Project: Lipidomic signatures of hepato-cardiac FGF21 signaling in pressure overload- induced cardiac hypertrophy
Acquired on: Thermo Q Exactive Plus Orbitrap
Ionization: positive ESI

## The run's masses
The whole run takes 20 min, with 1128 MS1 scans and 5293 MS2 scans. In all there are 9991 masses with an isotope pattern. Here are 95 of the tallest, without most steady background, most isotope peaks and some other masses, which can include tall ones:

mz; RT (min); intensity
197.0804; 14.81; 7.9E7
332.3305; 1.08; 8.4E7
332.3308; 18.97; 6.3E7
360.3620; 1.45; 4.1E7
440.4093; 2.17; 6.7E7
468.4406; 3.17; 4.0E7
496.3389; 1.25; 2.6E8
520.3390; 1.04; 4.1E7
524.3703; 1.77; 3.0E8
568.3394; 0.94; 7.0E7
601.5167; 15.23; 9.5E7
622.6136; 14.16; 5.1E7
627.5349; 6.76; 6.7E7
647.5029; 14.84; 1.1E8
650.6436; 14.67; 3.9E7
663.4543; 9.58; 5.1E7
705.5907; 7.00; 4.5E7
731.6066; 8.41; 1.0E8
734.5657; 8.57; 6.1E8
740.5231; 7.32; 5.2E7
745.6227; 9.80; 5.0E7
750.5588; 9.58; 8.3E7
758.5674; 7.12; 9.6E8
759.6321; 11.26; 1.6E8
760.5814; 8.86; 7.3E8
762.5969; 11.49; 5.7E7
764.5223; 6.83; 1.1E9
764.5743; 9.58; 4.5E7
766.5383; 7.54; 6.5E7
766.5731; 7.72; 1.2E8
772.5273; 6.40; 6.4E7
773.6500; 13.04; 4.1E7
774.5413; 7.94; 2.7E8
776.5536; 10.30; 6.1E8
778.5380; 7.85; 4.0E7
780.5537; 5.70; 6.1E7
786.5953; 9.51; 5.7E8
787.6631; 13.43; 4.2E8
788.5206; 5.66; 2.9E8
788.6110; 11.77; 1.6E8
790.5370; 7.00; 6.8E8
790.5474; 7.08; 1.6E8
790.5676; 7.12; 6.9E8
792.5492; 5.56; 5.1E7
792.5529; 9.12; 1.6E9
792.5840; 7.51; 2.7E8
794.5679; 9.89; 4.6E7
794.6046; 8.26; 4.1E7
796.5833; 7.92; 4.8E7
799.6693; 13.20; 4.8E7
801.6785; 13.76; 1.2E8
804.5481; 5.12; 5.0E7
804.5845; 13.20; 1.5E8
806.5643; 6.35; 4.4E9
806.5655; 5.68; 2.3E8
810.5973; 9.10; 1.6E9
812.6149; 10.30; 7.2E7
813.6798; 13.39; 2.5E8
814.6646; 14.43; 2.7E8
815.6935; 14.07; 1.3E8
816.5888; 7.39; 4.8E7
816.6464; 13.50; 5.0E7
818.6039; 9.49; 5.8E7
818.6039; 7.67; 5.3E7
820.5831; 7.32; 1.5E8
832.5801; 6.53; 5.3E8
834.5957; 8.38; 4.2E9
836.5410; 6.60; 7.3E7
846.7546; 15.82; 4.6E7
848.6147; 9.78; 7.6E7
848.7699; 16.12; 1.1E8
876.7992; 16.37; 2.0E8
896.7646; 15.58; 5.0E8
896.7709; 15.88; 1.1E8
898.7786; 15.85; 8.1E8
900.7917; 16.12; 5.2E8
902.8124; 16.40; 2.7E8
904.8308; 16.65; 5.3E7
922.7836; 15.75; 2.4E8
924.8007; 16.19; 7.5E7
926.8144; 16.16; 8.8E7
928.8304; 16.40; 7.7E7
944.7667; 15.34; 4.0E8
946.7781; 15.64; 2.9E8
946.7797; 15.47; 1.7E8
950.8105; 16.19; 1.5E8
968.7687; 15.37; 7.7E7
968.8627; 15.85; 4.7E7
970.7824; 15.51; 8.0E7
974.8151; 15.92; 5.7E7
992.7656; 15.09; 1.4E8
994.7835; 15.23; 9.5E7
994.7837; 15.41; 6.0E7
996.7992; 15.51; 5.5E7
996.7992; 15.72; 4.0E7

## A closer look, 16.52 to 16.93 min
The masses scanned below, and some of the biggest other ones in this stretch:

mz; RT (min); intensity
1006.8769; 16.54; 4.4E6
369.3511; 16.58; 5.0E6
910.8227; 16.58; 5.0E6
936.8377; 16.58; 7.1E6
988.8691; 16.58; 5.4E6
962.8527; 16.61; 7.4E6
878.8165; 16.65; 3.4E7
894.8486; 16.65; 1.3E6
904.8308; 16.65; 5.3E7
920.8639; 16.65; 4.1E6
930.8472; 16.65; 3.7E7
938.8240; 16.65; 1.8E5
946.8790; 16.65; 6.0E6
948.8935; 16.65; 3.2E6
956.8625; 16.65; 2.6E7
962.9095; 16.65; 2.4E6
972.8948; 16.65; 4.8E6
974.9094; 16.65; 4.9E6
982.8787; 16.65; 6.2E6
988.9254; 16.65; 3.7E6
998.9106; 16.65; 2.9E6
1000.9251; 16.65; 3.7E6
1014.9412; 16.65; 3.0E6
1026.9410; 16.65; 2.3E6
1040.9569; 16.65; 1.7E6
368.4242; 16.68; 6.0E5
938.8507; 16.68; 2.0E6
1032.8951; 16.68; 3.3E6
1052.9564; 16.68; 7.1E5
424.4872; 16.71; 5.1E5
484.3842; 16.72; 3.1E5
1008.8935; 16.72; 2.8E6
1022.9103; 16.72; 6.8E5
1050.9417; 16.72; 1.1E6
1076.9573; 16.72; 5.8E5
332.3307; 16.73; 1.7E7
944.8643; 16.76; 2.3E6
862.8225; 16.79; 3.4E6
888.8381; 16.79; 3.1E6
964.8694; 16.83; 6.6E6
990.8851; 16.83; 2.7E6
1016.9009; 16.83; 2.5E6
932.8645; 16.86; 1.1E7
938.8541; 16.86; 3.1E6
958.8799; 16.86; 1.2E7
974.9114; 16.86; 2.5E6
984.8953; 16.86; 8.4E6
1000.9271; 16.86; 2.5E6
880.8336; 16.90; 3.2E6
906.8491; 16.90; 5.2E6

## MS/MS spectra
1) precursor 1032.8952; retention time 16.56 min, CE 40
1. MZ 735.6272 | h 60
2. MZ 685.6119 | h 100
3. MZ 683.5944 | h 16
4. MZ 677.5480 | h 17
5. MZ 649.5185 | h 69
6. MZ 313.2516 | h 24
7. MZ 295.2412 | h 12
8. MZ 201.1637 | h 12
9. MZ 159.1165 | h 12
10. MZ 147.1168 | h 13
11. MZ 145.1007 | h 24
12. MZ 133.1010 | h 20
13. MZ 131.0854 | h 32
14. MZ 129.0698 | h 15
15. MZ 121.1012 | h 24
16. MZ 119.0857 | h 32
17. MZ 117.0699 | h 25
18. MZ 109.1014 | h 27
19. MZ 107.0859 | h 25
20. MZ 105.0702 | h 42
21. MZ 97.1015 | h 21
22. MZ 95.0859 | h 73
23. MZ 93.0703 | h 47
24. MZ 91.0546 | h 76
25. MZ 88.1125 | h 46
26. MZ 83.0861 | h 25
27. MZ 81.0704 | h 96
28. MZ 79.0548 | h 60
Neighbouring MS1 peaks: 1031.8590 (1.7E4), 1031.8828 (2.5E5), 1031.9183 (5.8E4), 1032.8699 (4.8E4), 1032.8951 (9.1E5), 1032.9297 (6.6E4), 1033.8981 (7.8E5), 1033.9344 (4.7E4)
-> Best ion formula, uncertain: C67H118NO6+.
Fragment ions:
79.0548 C6H7+
81.0704 C6H9+
83.0861 C6H11+
91.0546 C7H7+
93.0703 C7H9+
95.0859 C7H11+
97.1015 C7H13+
105.0702 C8H9+
107.0859 C8H11+
109.1014 C8H13+
117.0699 C9H9+
119.0857 C9H11+
121.1012 C9H13+
129.0698 C10H9+
131.0854 C10H11+
133.1010 C10H13+
145.1007 C11H13+
147.1168 C11H15+
159.1165 C12H15+
201.1637 C15H21+
295.2412 C22H31+
649.5185 C43H69O4+
685.6119 C45H81O4+
735.6272 C49H83O4+

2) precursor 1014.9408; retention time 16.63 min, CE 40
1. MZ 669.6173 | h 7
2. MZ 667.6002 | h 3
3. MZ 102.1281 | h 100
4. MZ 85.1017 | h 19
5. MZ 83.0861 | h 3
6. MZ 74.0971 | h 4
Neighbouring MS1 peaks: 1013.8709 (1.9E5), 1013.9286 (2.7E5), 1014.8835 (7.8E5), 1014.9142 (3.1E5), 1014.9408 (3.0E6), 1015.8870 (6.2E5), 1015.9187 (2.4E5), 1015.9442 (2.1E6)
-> Ion formula C65H124NO6+; adduct and structure open. Likely class: Glycerolipids.
Fragment ions:
85.1017 C6H13+
669.6173 C45H81O3+

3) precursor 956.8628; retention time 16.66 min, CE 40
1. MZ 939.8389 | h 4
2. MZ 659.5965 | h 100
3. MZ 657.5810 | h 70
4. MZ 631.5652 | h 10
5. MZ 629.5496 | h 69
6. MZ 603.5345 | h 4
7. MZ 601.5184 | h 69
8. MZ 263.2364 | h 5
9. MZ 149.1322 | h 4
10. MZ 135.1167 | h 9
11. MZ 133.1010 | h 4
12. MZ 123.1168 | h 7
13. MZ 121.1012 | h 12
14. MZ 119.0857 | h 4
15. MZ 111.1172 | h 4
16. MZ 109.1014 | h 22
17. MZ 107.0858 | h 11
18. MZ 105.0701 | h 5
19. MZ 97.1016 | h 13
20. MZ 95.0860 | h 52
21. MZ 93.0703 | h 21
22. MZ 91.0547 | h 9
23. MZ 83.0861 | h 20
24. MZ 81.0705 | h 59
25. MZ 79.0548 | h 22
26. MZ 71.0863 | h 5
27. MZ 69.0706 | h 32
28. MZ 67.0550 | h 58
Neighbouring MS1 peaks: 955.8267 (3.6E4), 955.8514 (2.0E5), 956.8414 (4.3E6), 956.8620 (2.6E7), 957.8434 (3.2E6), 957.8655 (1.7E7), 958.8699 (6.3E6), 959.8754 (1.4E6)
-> [M+NH4]+ of TG 58:4, C61H110O6 (rule-based lipid annotation).
Fragment ions:
67.0550 C5H7+
69.0706 C5H9+
71.0863 C5H11+
79.0548 C6H7+
81.0705 C6H9+
83.0861 C6H11+
91.0547 C7H7+
93.0703 C7H9+
95.0860 C7H11+
97.1016 C7H13+
105.0701 C8H9+
107.0858 C8H11+
109.1014 C8H13+
121.1012 C9H13+
123.1168 C9H15+
135.1167 C10H15+
263.2364 C18H31O+
601.5184 C39H69O4+
629.5496 C41H73O4+
631.5652 C41H75O4+
657.5810 C43H77O4+
659.5965 C43H79O4+

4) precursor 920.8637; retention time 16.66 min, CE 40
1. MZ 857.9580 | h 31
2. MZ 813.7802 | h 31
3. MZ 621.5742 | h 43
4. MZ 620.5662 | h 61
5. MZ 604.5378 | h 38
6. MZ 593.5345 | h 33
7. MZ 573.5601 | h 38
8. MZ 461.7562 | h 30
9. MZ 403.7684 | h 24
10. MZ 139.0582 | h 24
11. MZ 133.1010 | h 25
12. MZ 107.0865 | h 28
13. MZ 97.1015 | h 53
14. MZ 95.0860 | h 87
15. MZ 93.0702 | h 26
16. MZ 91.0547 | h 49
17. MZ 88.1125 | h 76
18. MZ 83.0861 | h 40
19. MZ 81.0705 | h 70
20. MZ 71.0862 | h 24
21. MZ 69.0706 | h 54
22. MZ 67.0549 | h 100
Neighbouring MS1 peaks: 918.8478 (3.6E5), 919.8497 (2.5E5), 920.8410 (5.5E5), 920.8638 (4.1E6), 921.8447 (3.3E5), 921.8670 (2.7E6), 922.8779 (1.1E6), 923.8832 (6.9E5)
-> Ion formula C58H114NO6+; adduct and structure open. Likely class: Glycerolipids.
Fragment ions:
67.0549 C5H7+
69.0706 C5H9+
71.0862 C5H11+
81.0705 C6H9+
83.0861 C6H11+
91.0547 C7H7+
93.0702 C7H9+
95.0860 C7H11+
97.1015 C7H13+
107.0865 C8H11+
133.1010 C10H13+
573.5601 C39H73O2+
620.5662 C39H74NO4+

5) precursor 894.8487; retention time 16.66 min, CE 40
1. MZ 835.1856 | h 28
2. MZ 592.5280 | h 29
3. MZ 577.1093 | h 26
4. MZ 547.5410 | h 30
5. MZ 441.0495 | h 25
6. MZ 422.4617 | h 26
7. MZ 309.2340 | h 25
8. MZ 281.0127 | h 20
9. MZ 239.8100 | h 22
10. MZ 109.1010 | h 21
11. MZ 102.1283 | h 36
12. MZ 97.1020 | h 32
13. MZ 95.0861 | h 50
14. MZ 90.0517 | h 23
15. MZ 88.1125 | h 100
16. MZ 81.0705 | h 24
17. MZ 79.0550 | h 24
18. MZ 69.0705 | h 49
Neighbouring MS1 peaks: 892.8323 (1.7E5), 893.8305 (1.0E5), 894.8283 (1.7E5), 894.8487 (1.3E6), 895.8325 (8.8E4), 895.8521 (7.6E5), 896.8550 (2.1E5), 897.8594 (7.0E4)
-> Ion formula C56H112NO6+; adduct and structure open. Likely class: Glycerolipids.
Fragment ions:
69.0705 C5H9+
79.0550 C6H7+
81.0705 C6H9+
95.0861 C7H11+
97.1020 C7H13+
109.1010 C8H13+

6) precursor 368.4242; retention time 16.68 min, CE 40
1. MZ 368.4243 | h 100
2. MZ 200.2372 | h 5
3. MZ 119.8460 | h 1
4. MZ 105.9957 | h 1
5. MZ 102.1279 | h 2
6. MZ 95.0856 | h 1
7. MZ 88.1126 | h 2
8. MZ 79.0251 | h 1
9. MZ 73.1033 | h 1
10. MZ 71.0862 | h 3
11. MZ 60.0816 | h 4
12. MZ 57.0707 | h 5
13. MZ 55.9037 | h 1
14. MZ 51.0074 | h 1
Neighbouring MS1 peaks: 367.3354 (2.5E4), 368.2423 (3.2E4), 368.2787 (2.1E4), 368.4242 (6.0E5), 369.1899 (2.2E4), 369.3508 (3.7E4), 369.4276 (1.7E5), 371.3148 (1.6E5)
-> Ion formula C25H54N+; adduct and structure open. Likely class: Organonitrogen compounds.
Fragment ions:
57.0707 C4H9+
60.0816 C3H10N+
71.0862 C5H11+
88.1126 C5H14N+
102.1279 C6H16N+
200.2372 C13H30N+
368.4243 C25H54N+ precursor

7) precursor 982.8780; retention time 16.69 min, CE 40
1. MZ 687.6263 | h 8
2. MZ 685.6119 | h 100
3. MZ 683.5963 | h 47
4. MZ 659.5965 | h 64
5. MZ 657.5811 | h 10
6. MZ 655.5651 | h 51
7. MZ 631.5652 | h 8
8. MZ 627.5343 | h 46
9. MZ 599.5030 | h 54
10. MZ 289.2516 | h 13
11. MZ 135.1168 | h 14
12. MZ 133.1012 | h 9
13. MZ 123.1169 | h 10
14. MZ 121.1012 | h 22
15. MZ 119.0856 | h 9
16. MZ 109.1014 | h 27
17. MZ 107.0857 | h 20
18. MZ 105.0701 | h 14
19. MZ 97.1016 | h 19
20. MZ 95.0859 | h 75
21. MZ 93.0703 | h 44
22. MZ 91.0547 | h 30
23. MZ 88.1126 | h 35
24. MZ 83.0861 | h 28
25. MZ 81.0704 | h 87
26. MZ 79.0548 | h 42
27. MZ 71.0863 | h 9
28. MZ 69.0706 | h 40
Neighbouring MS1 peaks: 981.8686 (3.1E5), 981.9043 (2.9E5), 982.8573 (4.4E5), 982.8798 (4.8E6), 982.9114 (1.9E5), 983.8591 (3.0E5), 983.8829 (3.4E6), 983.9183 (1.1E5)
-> Ion formula C63H116NO6+; adduct and structure open. Likely class: Glycerolipids.
Fragment ions:
69.0706 C5H9+
71.0863 C5H11+
79.0548 C6H7+
81.0704 C6H9+
83.0861 C6H11+
91.0547 C7H7+
93.0703 C7H9+
95.0859 C7H11+
97.1016 C7H13+
105.0701 C8H9+
107.0857 C8H11+
109.1014 C8H13+
119.0856 C9H11+
121.1012 C9H13+
123.1169 C9H15+
133.1012 C10H13+
135.1168 C10H15+
599.5030 C39H67O4+
627.5343 C41H71O4+
631.5652 C41H75O4+
655.5651 C43H75O4+
657.5811 C43H77O4+
659.5965 C43H79O4+
683.5963 C45H79O4+
685.6119 C45H81O4+

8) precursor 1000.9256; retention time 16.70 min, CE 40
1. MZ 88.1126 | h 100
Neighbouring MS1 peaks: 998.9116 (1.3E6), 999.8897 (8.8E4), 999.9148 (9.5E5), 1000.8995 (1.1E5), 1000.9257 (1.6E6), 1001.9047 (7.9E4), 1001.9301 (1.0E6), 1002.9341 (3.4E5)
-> Best ion formula, uncertain: C64H122NO6+. Likely class: Glycerolipids.

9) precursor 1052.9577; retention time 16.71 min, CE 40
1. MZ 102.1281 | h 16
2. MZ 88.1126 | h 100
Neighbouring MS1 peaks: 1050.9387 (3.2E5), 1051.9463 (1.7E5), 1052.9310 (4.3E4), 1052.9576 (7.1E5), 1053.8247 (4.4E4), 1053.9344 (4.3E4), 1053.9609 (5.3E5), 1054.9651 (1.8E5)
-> Low-mass fragments fit 102.1281 C6H16N+, 88.1126 C5H14N+.

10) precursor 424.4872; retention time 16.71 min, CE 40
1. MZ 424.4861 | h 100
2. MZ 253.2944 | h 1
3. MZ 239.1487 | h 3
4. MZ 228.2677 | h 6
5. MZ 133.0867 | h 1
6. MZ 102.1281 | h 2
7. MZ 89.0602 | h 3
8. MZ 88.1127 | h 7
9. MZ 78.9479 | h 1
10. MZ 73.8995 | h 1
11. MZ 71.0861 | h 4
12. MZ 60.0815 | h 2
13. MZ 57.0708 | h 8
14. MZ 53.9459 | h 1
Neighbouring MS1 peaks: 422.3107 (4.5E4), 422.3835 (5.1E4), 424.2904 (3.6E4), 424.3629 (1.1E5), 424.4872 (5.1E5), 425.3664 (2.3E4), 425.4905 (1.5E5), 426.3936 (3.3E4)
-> Low-mass fragments fit 133.0867 C6H13O3+, 102.1281 C6H16N+, 89.0602 C4H9O2+, 88.1127 C5H14N+, 71.0861 C5H11+, 60.0815 C3H10N+, 57.0708 C4H9+. Possible markers: 133.0867 (polyethylene glycol unit), 89.0602 (polyethylene glycol unit).

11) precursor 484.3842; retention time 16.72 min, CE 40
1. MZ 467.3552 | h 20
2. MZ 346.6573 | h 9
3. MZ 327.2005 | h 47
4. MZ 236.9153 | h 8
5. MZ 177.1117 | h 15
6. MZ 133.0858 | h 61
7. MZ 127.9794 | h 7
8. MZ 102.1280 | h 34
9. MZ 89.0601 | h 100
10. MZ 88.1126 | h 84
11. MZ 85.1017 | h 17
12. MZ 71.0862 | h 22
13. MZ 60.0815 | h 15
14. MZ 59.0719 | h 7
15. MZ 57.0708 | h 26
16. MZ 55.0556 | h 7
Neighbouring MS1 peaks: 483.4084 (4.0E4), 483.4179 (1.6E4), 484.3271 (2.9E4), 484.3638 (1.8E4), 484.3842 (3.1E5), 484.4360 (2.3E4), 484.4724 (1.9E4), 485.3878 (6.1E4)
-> Best ion formula, uncertain: C24H54NO8+. Likely class: Organooxygen compounds.
Fragment ions:
57.0708 C4H9+
71.0862 C5H11+
85.1017 C6H13+
89.0601 C4H9O2+
133.0858 C6H13O3+
177.1117 C8H17O4+
327.2005 C14H31O8+

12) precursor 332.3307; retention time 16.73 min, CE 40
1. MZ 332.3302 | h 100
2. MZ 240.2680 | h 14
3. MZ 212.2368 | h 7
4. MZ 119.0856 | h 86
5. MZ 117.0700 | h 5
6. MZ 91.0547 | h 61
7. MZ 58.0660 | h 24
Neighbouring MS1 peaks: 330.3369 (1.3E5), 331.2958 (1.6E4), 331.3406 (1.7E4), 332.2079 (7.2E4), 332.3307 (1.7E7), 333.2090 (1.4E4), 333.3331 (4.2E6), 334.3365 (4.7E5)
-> Best ion formula, uncertain: C23H42N+.
Possible structures for C23H42N [M]+ (probability):
dodecyl-[(4-ethylphenyl)methyl]-dimethylazanium, CCCCCCCCCCCC[N+](C)(C)Cc1ccc(CC)cc1, p=0.27
Benzyl-dimethyl-tetradecylammonium, CCCCCCCCCCCCCC[N+](C)(C)Cc1ccccc1, p=0.08
dodecyl-dimethyl-(1-phenylpropan-2-yl)azanium, CCCCCCCCCCCC[N+](C)(C)C(C)Cc1ccccc1, p=0.06
something else, p=0.59
Fragment ions:
58.0660 C3H8N+
91.0547 C7H7+
117.0700 C9H9+
119.0856 C9H11+
212.2368 C14H30N+
240.2680 C16H34N+
332.3302 C23H42N+ precursor

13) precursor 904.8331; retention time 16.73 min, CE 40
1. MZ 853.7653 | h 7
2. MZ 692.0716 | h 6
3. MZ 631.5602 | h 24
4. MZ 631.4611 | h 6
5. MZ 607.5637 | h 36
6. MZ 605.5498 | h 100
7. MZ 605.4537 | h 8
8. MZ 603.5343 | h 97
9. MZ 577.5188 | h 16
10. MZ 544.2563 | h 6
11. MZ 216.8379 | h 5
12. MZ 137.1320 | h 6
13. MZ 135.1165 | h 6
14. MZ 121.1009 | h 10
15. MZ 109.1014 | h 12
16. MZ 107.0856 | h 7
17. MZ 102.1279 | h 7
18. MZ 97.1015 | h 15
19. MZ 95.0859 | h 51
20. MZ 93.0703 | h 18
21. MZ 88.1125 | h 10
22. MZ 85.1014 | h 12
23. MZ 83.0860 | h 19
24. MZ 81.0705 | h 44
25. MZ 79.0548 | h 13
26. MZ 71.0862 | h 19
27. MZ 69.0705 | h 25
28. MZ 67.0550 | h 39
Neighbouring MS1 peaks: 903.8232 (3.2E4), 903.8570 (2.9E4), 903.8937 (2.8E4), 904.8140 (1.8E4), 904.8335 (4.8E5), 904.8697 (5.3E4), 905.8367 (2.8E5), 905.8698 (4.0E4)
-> [M+NH4]+ of TG 54:2, C57H106O6 (rule-based lipid annotation).
Fragment ions:
67.0550 C5H7+
69.0705 C5H9+
71.0862 C5H11+
79.0548 C6H7+
81.0705 C6H9+
83.0860 C6H11+
85.1014 C6H13+
88.1125 C5H14N+
93.0703 C7H9+
95.0859 C7H11+
97.1015 C7H13+
102.1279 C6H16N+
107.0856 C8H11+
109.1014 C8H13+
121.1009 C9H13+
135.1165 C10H15+
137.1320 C10H17+
577.5188 C37H69O4+
603.5343 C39H71O4+
605.5498 C39H73O4+

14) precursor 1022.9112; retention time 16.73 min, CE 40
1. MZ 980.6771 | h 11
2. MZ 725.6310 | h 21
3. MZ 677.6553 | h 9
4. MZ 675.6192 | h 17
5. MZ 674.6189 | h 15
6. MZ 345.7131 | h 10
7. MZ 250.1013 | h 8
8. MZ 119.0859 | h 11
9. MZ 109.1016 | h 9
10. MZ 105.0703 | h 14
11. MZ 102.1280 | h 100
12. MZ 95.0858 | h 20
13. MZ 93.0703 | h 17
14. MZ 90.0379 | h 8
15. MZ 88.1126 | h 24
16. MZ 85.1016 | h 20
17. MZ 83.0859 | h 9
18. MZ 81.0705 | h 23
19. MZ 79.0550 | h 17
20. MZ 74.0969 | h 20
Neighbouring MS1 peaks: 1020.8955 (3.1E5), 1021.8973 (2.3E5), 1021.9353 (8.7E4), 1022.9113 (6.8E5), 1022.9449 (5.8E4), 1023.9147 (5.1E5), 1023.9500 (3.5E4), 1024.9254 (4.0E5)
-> Best ion formula, uncertain: C66H120NO6+. This scan alone may not settle the call.
Fragment ions:
79.0550 C6H7+
81.0705 C6H9+
83.0859 C6H11+
85.1016 C6H13+
93.0703 C7H9+
95.0858 C7H11+
105.0703 C8H9+
109.1016 C8H13+
119.0859 C9H11+
674.6189 C44H82O4+•
675.6192 C43H81NO4+•
725.6310 C47H83NO4+•

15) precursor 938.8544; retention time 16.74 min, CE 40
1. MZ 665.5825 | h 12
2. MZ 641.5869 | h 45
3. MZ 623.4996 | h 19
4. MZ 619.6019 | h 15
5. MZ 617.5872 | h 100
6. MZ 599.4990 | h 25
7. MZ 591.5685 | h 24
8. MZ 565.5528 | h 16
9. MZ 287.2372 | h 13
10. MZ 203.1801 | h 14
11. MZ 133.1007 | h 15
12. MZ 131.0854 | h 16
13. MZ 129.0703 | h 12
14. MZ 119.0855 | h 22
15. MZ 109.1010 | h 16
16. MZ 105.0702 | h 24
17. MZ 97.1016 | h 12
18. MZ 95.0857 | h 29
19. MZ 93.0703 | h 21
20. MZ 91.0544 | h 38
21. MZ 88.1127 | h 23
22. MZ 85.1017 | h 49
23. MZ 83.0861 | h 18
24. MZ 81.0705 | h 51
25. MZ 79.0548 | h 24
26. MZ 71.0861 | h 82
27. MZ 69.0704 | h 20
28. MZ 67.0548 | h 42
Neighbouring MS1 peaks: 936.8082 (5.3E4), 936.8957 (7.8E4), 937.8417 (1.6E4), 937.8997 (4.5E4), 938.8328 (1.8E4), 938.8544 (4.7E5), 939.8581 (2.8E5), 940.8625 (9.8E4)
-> Ion formula C61H112NO5+; adduct and structure open. Another ion of the same compound would help confirm this.
Fragment ions:
67.0548 C5H7+
69.0704 C5H9+
71.0861 C5H11+
79.0548 C6H7+
81.0705 C6H9+
83.0861 C6H11+
85.1017 C6H13+
88.1127 C5H14N+
91.0544 C7H7+
93.0703 C7H9+
95.0857 C7H11+
97.1016 C7H13+
105.0702 C8H9+
109.1010 C8H13+
119.0855 C9H11+
129.0703 C10H9+
131.0854 C10H11+
133.1007 C10H13+
203.1801 C15H23+
287.2372 C20H31O+
617.5872 C41H77O3+
619.6019 C41H79O3+
641.5869 C43H77O3+

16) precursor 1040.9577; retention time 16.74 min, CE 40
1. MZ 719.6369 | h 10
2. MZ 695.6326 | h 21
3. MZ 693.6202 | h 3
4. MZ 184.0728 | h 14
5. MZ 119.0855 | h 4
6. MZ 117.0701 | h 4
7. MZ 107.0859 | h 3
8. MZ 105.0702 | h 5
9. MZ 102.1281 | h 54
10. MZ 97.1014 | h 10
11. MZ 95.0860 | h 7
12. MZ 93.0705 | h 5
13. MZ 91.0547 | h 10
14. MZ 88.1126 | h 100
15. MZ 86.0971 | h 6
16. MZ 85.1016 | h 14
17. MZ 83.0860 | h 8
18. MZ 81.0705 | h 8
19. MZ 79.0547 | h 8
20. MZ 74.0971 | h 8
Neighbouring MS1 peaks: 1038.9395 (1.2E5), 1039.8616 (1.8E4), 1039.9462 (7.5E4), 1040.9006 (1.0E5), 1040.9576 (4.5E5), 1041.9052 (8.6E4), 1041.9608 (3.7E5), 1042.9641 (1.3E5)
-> Best ion formula, uncertain: C67H126NO6+.
Fragment ions:
79.0547 C6H7+
81.0705 C6H9+
83.0860 C6H11+
85.1016 C6H13+
91.0547 C7H7+
93.0705 C7H9+
95.0860 C7H11+
97.1014 C7H13+
105.0702 C8H9+
695.6326 C47H83O3+

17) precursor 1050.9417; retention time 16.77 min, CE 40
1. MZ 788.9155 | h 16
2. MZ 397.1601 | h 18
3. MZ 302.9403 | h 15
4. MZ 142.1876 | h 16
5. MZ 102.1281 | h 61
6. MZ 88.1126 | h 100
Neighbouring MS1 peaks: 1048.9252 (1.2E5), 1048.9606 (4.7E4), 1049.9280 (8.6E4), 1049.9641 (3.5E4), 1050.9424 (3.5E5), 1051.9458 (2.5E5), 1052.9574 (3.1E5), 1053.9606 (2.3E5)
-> Best ion formula, uncertain: C68H124NO6+. This scan alone may not settle the call.

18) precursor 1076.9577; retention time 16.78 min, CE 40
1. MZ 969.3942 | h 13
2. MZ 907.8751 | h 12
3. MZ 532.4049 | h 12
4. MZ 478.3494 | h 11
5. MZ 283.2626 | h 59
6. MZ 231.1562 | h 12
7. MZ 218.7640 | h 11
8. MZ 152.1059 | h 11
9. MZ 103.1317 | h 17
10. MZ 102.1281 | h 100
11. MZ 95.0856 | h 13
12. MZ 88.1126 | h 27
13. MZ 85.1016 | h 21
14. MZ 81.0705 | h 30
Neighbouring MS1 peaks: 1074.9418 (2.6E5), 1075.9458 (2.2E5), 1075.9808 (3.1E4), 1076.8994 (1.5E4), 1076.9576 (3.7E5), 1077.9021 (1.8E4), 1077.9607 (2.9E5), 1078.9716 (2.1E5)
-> Best ion formula, uncertain: C68H127NNaO6+. Another ion of the same compound would help confirm this.
Fragment ions:
81.0705 C6H9+
85.1016 C6H13+
88.1126 C5H14N+
95.0856 C7H11+
102.1281 C6H16N+
152.1059 C7H15NNaO+
283.2626 C18H35O2+
907.8751 C58H115O6+

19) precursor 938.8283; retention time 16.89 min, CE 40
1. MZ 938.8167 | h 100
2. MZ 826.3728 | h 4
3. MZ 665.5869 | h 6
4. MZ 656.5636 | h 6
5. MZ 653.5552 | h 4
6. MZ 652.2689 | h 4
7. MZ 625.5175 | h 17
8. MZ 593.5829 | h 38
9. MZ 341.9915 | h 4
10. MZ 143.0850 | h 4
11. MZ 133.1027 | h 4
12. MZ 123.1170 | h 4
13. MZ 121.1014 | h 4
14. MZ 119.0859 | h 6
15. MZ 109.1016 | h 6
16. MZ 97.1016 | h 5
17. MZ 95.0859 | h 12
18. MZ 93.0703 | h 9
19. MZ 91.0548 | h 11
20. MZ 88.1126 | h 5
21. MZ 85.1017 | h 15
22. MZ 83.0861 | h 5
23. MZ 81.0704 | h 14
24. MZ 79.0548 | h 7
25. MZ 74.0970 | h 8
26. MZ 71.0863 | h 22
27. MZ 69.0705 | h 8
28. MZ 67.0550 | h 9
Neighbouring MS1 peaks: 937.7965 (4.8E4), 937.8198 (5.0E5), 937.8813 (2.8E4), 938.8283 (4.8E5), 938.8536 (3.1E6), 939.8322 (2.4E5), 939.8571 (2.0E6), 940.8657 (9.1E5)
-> Best ion formula, uncertain: C59H110NaO6+. The selected precursor is its M+1 isotope peak. The spectrum may be mixed.

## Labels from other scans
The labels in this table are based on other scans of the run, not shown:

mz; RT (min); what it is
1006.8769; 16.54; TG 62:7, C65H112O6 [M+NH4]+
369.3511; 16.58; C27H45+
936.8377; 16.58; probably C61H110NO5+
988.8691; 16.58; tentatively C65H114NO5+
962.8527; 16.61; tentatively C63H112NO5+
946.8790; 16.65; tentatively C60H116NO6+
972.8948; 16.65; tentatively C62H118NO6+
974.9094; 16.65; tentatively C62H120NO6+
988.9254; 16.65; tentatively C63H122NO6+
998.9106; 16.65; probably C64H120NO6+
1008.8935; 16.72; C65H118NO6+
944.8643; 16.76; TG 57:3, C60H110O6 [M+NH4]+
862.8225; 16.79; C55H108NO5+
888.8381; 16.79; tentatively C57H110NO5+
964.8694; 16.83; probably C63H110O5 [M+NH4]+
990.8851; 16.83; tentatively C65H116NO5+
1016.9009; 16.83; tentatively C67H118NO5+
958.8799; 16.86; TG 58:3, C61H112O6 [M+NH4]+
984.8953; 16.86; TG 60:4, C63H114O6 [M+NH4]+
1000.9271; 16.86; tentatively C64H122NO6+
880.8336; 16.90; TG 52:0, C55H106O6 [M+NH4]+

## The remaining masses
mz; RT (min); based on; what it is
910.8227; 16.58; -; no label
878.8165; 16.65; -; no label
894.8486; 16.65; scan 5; C56H112NO6+
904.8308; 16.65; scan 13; TG 54:2, C57H106O6 [M+NH4]+
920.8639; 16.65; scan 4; C58H114NO6+
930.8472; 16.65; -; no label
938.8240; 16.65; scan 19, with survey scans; probably an isotope peak of 935.8035
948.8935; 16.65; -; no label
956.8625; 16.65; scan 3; TG 58:4, C61H110O6 [M+NH4]+
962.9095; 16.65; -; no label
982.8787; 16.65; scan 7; C63H116NO6+
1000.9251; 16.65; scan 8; tentatively C64H122NO6+
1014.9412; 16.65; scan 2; C65H124NO6+
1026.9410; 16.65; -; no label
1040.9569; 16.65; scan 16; tentatively C67H126NO6+
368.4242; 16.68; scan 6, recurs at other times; C25H54N+ (perhaps background, or a peak's tail)
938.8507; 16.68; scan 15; probably C61H112NO5+
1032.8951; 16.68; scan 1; tentatively C67H118NO6+
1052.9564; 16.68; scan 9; no label
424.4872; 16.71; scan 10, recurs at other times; no label (perhaps background, or a peak's tail)
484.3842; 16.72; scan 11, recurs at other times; tentatively C24H54NO8+ (perhaps background, or a peak's tail)
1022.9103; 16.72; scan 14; tentatively C66H120NO6+
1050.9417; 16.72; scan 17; tentatively C68H124NO6+
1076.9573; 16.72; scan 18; tentatively C68H127NNaO6+
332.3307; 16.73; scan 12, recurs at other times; tentatively C23H42N+ (perhaps background, or a peak's tail)
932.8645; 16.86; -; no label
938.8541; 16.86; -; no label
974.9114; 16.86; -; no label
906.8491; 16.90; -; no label